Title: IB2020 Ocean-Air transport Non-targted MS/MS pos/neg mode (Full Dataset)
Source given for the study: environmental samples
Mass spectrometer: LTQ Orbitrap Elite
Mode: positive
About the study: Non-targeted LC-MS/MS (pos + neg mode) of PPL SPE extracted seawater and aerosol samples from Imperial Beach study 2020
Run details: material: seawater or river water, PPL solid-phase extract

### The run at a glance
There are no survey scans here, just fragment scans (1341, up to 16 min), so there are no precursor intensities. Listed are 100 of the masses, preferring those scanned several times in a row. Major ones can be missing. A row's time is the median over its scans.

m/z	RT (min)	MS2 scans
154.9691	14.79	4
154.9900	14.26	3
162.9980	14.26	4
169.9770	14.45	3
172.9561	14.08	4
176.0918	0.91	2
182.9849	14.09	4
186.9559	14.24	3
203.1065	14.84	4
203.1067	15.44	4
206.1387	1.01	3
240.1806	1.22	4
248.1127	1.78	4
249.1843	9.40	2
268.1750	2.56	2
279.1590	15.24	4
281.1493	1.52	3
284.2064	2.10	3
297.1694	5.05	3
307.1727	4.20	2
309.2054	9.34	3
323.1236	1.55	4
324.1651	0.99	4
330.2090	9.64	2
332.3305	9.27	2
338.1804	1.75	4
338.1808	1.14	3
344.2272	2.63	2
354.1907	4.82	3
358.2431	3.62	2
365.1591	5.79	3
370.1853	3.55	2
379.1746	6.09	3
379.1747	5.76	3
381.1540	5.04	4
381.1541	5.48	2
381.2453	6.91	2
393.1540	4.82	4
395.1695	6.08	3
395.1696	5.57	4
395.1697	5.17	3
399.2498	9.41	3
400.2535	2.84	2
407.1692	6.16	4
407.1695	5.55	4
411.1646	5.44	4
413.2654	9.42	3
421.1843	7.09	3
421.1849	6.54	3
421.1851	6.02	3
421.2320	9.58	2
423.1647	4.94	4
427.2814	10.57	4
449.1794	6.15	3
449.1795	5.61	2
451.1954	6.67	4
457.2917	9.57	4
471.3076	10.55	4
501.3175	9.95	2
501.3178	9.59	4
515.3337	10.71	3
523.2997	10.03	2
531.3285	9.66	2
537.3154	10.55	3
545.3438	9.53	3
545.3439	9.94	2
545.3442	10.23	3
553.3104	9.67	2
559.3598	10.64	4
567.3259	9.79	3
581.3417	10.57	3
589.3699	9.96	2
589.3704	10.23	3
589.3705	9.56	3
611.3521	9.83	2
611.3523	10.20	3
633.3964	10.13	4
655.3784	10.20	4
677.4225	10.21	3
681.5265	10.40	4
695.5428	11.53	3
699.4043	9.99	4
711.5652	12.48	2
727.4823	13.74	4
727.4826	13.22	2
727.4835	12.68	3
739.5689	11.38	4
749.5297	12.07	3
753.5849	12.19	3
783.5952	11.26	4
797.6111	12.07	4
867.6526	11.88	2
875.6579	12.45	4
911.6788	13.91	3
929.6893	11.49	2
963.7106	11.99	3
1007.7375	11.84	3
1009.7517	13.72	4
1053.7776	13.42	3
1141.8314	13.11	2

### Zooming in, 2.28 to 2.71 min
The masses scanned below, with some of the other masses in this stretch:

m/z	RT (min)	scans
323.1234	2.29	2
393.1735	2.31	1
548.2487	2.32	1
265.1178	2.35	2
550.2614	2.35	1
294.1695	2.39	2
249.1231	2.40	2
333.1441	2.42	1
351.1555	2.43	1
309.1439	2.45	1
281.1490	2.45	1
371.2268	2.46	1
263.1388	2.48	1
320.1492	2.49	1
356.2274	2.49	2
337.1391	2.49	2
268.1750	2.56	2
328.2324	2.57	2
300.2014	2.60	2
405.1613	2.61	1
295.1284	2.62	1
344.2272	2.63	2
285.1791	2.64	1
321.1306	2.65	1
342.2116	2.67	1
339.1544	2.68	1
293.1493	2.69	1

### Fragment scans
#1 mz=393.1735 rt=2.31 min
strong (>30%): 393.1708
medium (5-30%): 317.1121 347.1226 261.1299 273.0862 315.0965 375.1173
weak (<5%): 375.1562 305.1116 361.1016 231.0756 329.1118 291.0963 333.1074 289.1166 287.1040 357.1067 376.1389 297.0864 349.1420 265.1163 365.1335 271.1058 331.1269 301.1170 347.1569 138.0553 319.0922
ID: Best ion formula, uncertain: C15H30NaO10+. This scan alone may not settle the call.

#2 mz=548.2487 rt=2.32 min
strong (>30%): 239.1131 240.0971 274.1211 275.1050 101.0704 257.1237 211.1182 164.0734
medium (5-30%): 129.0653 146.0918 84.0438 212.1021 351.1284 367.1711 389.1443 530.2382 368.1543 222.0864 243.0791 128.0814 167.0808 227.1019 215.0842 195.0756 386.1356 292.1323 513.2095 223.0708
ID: Likely formula C21H37N7O8S ([M+H]+, ion C21H38N7O8S+). Estimated probability 0.96. Class: Polypeptides.
Fragment ions: 84.0438: C4H6NO+; 101.0704: C4H9N2O+; 128.0814: C5H10N3O+; 129.0653: C5H9N2O2+; 146.0918: C5H12N3O2+; 164.0734: C6H14NO2S+; 167.0808: C8H11N2O2+; 195.0756: C9H11N2O3+; 211.1182: C9H15N4O2+; 212.1021: C9H14N3O3+; 222.0864: C10H12N3O3+; 239.1131: C10H15N4O3+; 257.1237: C10H17N4O4+; 367.1711: C15H23N6O5+ loss of C6H15NO3S; 368.1543: C15H22N5O6+ loss of C6H16N2O2S; 386.1356: C16H24N3O6S+ loss of C5H14N4O2; 513.2095: C21H33N6O7S+ loss of H2O + NH3; 530.2382: C21H36N7O7S+ loss of H2O
Structure candidates for C21H37N7O8S [M+H]+, most likely first: 0.21 COC(=O)C(CCSC)NC(=O)C(CCC(N)=O)NC(=O)C(CCC(N)=O)NC(=O)C(N)CCC(N)=O (in silico); 0.79 other

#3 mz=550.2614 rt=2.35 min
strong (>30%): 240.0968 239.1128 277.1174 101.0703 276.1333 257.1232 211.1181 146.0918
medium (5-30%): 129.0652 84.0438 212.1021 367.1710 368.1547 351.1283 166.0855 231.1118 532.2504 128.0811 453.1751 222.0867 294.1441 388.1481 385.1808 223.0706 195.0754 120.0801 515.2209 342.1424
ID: Likely formula C24H35N7O8 ([M+H]+, ion C24H36N7O8+). Estimated probability 1.00. Class: Polypeptides.
Fragment ions: 84.0438: C4H6NO+; 101.0703: C4H9N2O+; 120.0801: C8H10N+; 128.0811: C5H10N3O+; 129.0652: C5H9N2O2+; 146.0918: C5H12N3O2+; 166.0855: C9H12NO2+; 195.0754: C9H11N2O3+; 211.1181: C9H15N4O2+; 212.1021: C9H14N3O3+; 222.0867: C10H12N3O3+; 231.1118: C13H15N2O2+; 239.1128: C10H15N4O3+; 240.0968: C10H14N3O4+; 257.1232: C10H17N4O4+; 276.1333: C14H18N3O3+; 342.1424: C18H20N3O4+; 351.1283: C15H19N4O6+ loss of C9H17N3O2; 367.1710: C15H23N6O5+ loss of C9H13NO3; 368.1547: C15H22N5O6+ loss of C9H14N2O2; 385.1808: C15H25N6O6+ loss of C9H11NO2; 388.1481: C19H22N3O6+ loss of C5H14N4O2; 453.1751: C23H25N4O6+; 515.2209: C24H31N6O7+ loss of H2O + NH3; 532.2504: C24H34N7O7+ loss of H2O
Structure candidates for C24H35N7O8 [M+H]+, most likely first: 0.17 NC(=O)CCC(N)C(=O)NC(CCC(N)=O)C(=O)NC(CCC(N)=O)C(=O)NC(Cc1ccccc1)C(=O)O (in silico); 0.03 CC(NC(=O)CN)C(=O)NC(CCC(N)=O)C(=O)NC(CCC(N)=O)C(=O)NC(Cc1ccccc1)C(=O)O (in silico); 0.80 other

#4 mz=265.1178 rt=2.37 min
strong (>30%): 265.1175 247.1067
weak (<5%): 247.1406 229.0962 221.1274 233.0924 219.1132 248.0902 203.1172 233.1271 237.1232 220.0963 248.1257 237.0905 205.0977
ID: Likely formula C13H16N2O4 ([M+H]+, ion C13H17N2O4+). Estimated probability 0.73.
Fragment ions: 203.1172: C12H15N2O+ loss of CH2O3; 221.1274: C12H17N2O2+ loss of CO2; 229.0962: C13H13N2O2+ loss of 2 H2O; 247.1067: C13H15N2O3+ loss of H2O; 248.0902: C13H14NO4+ loss of NH3; 265.1175: C13H17N2O4+ (precursor)

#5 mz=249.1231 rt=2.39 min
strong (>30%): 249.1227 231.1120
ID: Likely formula C13H16N2O3 ([M+H]+, ion C13H17N2O3+). Estimated probability 0.87.
Fragment ions: 231.1120: C13H15N2O2+ loss of H2O; 249.1227: C13H17N2O3+ (precursor)
Structure candidates for C13H16N2O3 [M+H]+, most likely first: 0.15 COc1ccc(C(O)c2nccn2C)cc1OC; 0.04 (2,4-dimethoxyphenyl)-(1-methylimidazol-2-yl)methanol, COc1ccc(C(O)c2nccn2C)c(OC)c1; 0.03 COc1cccc(C(O)c2nccn2C)c1OC; 0.78 other

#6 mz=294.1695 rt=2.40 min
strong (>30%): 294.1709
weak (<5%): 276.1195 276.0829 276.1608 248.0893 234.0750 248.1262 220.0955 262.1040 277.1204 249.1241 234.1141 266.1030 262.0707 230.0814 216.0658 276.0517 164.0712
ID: Likely metal adduct ion. This scan alone may not settle the call. Estimated probability 0.70.

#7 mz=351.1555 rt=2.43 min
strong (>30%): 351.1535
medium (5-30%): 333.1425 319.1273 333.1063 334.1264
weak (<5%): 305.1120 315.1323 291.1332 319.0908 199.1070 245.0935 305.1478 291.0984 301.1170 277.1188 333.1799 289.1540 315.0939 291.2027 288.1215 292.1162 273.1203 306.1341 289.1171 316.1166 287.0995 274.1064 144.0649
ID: Best ion formula, uncertain: C17H23N2O6+. Estimated probability 0.75.
Fragment ions: 144.0649: C6H10NO3+; 199.1070: C9H15N2O3+ loss of C8H8O3; 274.1064: C15H16NO4+ loss of C2H7NO2; 288.1215: C16H18NO4+ loss of CH5NO2; 289.1171: C15H17N2O4+ loss of C2H6O2; 289.1540: C16H21N2O3+ loss of CH2O3; 291.1332: C15H19N2O4+ loss of C2H4O2; 292.1162: C15H18NO5+ loss of C2H5NO; 301.1170: C16H17N2O4+; 305.1120: C15H17N2O5+ loss of C2H6O; 305.1478: C16H21N2O4+ loss of CH2O2; 315.1323: C17H19N2O4+ loss of 2 H2O; 316.1166: C17H18NO5+ loss of H2O + NH3; 319.1273: C16H19N2O5+ loss of CH4O; 333.1425: C17H21N2O5+ loss of H2O; 334.1264: C17H20NO6+ loss of NH3; 351.1535: C17H23N2O6+ (precursor)

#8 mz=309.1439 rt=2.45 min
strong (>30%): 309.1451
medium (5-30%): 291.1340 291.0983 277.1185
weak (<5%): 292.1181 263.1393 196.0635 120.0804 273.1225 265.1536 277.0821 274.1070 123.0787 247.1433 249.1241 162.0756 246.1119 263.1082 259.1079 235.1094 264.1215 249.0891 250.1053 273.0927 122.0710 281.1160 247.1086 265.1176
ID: Losses from the precursor: H2O + NH3 to 274.1070, 2 H2O to 273.1225, CO2 to 265.1536. Small ions: 162.0756 C6H12NO4+, 122.0710 C6H8N3+, 120.0804 C8H10N+. No formula scored well. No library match.

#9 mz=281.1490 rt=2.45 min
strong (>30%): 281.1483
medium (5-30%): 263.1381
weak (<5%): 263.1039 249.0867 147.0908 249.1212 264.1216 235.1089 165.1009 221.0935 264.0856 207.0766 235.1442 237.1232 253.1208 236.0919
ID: Best ion formula, uncertain: C14H21N2O4+. Estimated probability 0.78.
Fragment ions: 147.0908: C9H11N2+ loss of C5H10O4; 165.1009: C9H13N2O+ loss of C5H8O3; 249.1212: C13H17N2O3+ loss of CH4O; 263.1381: C14H19N2O3+ loss of H2O; 264.1216: C14H18NO4+ loss of NH3; 281.1483: C14H21N2O4+ (precursor)

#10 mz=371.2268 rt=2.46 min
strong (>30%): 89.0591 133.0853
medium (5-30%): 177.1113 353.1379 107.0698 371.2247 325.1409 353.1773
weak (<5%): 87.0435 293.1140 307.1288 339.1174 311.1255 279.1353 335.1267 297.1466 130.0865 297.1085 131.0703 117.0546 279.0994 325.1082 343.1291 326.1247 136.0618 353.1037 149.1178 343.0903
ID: [M+H]+ of C16H34O9; best candidate, uncertain: Octaethylene glycol, OCCOCCOCCOCCOCCOCCOCCOCCO. Estimated probability 0.55. Class: Organooxygen compounds.
Fragment ions: 87.0435: C4H7O2+; 89.0591: C4H9O2+; 107.0698: C4H11O3+; 133.0853: C6H13O3+; 177.1113: C8H17O4+ loss of C8H18O5; 371.2247: C16H35O9+ (precursor)
Structure candidates for C16H34O9 [M+H]+, most likely first: 0.55 Octaethylene glycol, OCCOCCOCCOCCOCCOCCOCCOCCO; 0.45 other

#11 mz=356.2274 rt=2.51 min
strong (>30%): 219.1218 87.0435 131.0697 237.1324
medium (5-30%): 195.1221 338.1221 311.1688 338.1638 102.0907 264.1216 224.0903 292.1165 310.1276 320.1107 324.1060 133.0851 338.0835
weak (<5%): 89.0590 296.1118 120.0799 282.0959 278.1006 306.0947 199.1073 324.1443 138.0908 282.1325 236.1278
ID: Likely formula C15H30O8 ([M+NH4]+, ion C15H34NO8+). Estimated probability 0.77.
Fragment ions: 87.0435: C4H7O2+; 89.0590: C4H9O2+; 131.0697: C6H11O3+; 133.0851: C6H13O3+; 195.1221: C8H19O5+ loss of C7H15NO3; 237.1324: C10H21O6+ loss of C5H13NO2; 311.1688: C13H27O8+ loss of C2H7N
Structure candidates for C15H30O8 [M+NH4]+, most likely first: 0.16 COCCOCCOCCOCCOCCOCCC(=O)OC; 0.84 other

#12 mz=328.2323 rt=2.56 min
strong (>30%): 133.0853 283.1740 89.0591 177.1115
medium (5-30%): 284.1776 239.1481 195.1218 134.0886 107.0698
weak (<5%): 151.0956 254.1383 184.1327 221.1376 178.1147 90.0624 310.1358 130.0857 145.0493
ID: [M+NH4]+ of C14H30O7; best candidate, uncertain: CCOCCOCCOCCOCCOCCOCCO. Estimated probability 0.61.
Fragment ions: 89.0591: C4H9O2+; 107.0698: C4H11O3+; 133.0853: C6H13O3+; 151.0956: C6H15O4+ loss of C8H19NO3; 177.1115: C8H17O4+; 195.1218: C8H19O5+ loss of C6H15NO2; 239.1481: C10H23O6+ loss of C4H11NO; 283.1740: C12H27O7+ loss of C2H7N
Structure candidates for C14H30O7 [M+NH4]+, most likely first: 0.61 CCOCCOCCOCCOCCOCCOCCO; 0.39 other

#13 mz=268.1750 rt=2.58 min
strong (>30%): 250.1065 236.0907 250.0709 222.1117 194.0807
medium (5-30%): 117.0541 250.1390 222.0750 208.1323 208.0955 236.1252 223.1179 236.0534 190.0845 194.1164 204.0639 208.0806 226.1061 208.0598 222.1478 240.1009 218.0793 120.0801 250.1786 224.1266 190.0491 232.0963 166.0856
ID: Composition C11H26NO6+; not identified further. This scan alone may not settle the call.

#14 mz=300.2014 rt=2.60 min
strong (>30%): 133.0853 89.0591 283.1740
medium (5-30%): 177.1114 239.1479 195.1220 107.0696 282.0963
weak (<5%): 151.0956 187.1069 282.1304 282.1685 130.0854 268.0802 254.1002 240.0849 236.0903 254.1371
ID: Hexaethylene glycol, OCCOCCOCCOCCOCCOCCO; C12H26O7, [M+NH4]+. No standard was run. Estimated probability 0.94.
Fragment ions: 89.0591: C4H9O2+ (piece *CCOCCO); 107.0696: C4H11O3+ (piece *OCCOCCO); 133.0853: C6H13O3+ (piece *CCOCCOCCO); 151.0956: C6H15O4+ (piece *OCCOCCOCCO); 195.1220: C8H19O5+ (piece *OCCOCCOCCOCCO); 239.1479: C10H23O6+ (piece *OCCOCCOCCOCCOCCO); 283.1740: C12H27O7+ loss of NH3
Structure candidates for C12H26O7 [M+NH4]+, most likely first: 0.94 Hexaethylene glycol, OCCOCCOCCOCCOCCOCCO; 0.06 other

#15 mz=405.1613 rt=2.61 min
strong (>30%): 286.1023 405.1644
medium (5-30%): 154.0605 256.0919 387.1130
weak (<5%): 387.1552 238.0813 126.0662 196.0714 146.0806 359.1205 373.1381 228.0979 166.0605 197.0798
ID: Small ions: 154.0605 C6H8N3O2+. Candidate ion formulas, none certain: C15H25N4O9+ 0.34. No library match.

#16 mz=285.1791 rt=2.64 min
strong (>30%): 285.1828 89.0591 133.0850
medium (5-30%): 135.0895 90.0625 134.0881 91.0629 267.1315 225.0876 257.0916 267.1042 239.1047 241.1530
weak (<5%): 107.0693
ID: Small ions: 133.0850 C6H13O3+, 107.0693 C4H11O3+, 89.0591 C4H9O2+. Possible markers: 133.0850 (polyethylene glycol unit), 89.0591 (polyethylene glycol unit). No formula scored well. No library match.

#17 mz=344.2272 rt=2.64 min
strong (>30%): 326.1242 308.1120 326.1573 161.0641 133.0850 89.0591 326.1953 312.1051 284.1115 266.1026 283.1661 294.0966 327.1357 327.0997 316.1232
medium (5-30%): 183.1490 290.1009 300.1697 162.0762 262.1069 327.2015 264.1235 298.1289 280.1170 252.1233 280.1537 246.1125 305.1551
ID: Best ion formula, uncertain: C14H34NO8+. This scan alone may not settle the call.

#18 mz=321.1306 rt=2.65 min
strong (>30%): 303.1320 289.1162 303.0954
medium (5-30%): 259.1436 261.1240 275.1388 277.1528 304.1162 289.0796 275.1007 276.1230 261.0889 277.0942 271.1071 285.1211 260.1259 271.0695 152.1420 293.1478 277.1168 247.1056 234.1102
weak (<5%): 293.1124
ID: Elutes with scan 14, and the two masses fit one molecule, C12H26O7, as [M+NH4]+ there and [M+K]+ here. The ion is then C12H26KO7+.

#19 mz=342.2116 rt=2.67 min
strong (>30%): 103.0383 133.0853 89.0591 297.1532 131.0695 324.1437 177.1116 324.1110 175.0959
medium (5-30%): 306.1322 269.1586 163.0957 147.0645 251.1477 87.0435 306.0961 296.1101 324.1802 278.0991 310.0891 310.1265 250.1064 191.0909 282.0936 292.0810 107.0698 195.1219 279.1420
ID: [M+NH4]+ of C14H28O8; a weak lead is CCOC(=O)COCCOCCOCCOCCOCCO or something close to it. Estimated probability 0.50.
Fragment ions: 87.0435: C4H7O2+; 89.0591: C4H9O2+; 103.0383: C4H7O3+; 107.0698: C4H11O3+; 131.0695: C6H11O3+; 133.0853: C6H13O3+; 147.0645: C6H11O4+; 163.0957: C7H15O4+ loss of C7H17NO4; 175.0959: C8H15O4+; 177.1116: C8H17O4+ loss of C6H15NO4; 195.1219: C8H19O5+ loss of C6H13NO3; 251.1477: C11H23O6+ loss of C3H9NO2; 269.1586: C11H25O7+ loss of C3H7NO; 279.1420: C12H23O7+; 297.1532: C12H25O8+ loss of C2H7N
Structure candidates for C14H28O8 [M+NH4]+, most likely first: 0.42 CCOC(=O)COCCOCCOCCOCCOCCO; 0.58 other

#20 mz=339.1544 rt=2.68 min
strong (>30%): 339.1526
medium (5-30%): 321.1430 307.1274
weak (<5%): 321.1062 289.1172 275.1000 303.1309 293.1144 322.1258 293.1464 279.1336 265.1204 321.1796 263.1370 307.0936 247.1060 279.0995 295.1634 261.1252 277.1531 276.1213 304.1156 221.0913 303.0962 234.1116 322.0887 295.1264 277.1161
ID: Composition C16H23N2O6+; not identified further. This ion alone may not settle the call. Estimated probability 0.98.
Fragment ions: 247.1060: C13H15N2O3+ loss of C3H8O3; 263.1370: C14H19N2O3+ loss of C2H4O3; 289.1172: C15H17N2O4+; 295.1634: C15H23N2O4+ loss of CO2; 307.1274: C15H19N2O5+ loss of CH4O; 321.1430: C16H21N2O5+ loss of H2O; 322.1258: C16H20NO6+ loss of NH3; 339.1526: C16H23N2O6+ (precursor)

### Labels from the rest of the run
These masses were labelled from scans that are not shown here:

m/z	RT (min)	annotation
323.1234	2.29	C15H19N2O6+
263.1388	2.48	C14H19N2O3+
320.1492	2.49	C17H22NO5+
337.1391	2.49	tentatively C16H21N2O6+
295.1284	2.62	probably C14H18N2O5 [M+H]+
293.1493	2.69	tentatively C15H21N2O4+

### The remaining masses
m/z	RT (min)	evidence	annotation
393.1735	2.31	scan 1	tentatively C15H30NaO10+
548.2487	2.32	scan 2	probably C21H37N7O8S [M+H]+
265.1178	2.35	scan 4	probably C13H16N2O4 [M+H]+
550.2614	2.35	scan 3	probably C24H35N7O8 [M+H]+
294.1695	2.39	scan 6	probably a metal adduct ion
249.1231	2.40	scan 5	probably C13H16N2O3 [M+H]+
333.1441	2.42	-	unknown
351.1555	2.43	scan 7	tentatively C17H23N2O6+
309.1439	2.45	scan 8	unknown
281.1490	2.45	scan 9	tentatively C14H21N2O4+
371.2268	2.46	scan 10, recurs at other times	tentatively Octaethylene glycol, C16H34O9 [M+H]+, usually a lab contaminant (perhaps background, or a peak's tail)
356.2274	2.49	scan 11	probably C15H30O8 [M+NH4]+
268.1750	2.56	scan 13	probably C11H26NO6+
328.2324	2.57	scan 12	tentatively CCOCCOCCOCCOCCOCCOCCO, C14H30O7 [M+NH4]+, usually a lab contaminant
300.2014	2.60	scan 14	Hexaethylene glycol, C12H26O7 [M+NH4]+, usually a lab contaminant
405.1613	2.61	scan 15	unknown
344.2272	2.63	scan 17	tentatively C14H34NO8+
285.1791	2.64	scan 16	unknown
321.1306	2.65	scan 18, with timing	probably [M+K]+ of the molecule that gives 300.2014 (Hexaethylene glycol), usually a lab contaminant
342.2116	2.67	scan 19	tentatively CCOC(=O)COCCOCCOCCOCCOCCO or an isomer, C14H28O8 [M+NH4]+, usually a lab contaminant
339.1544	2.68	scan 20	probably C16H23N2O6+

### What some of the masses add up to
- At 2.60 min, 2 masses probably come from one molecule, Hexaethylene glycol (C12H26O7), usually a lab contaminant: 300.2014 [M+NH4]+ and 321.1306 [M+K]+.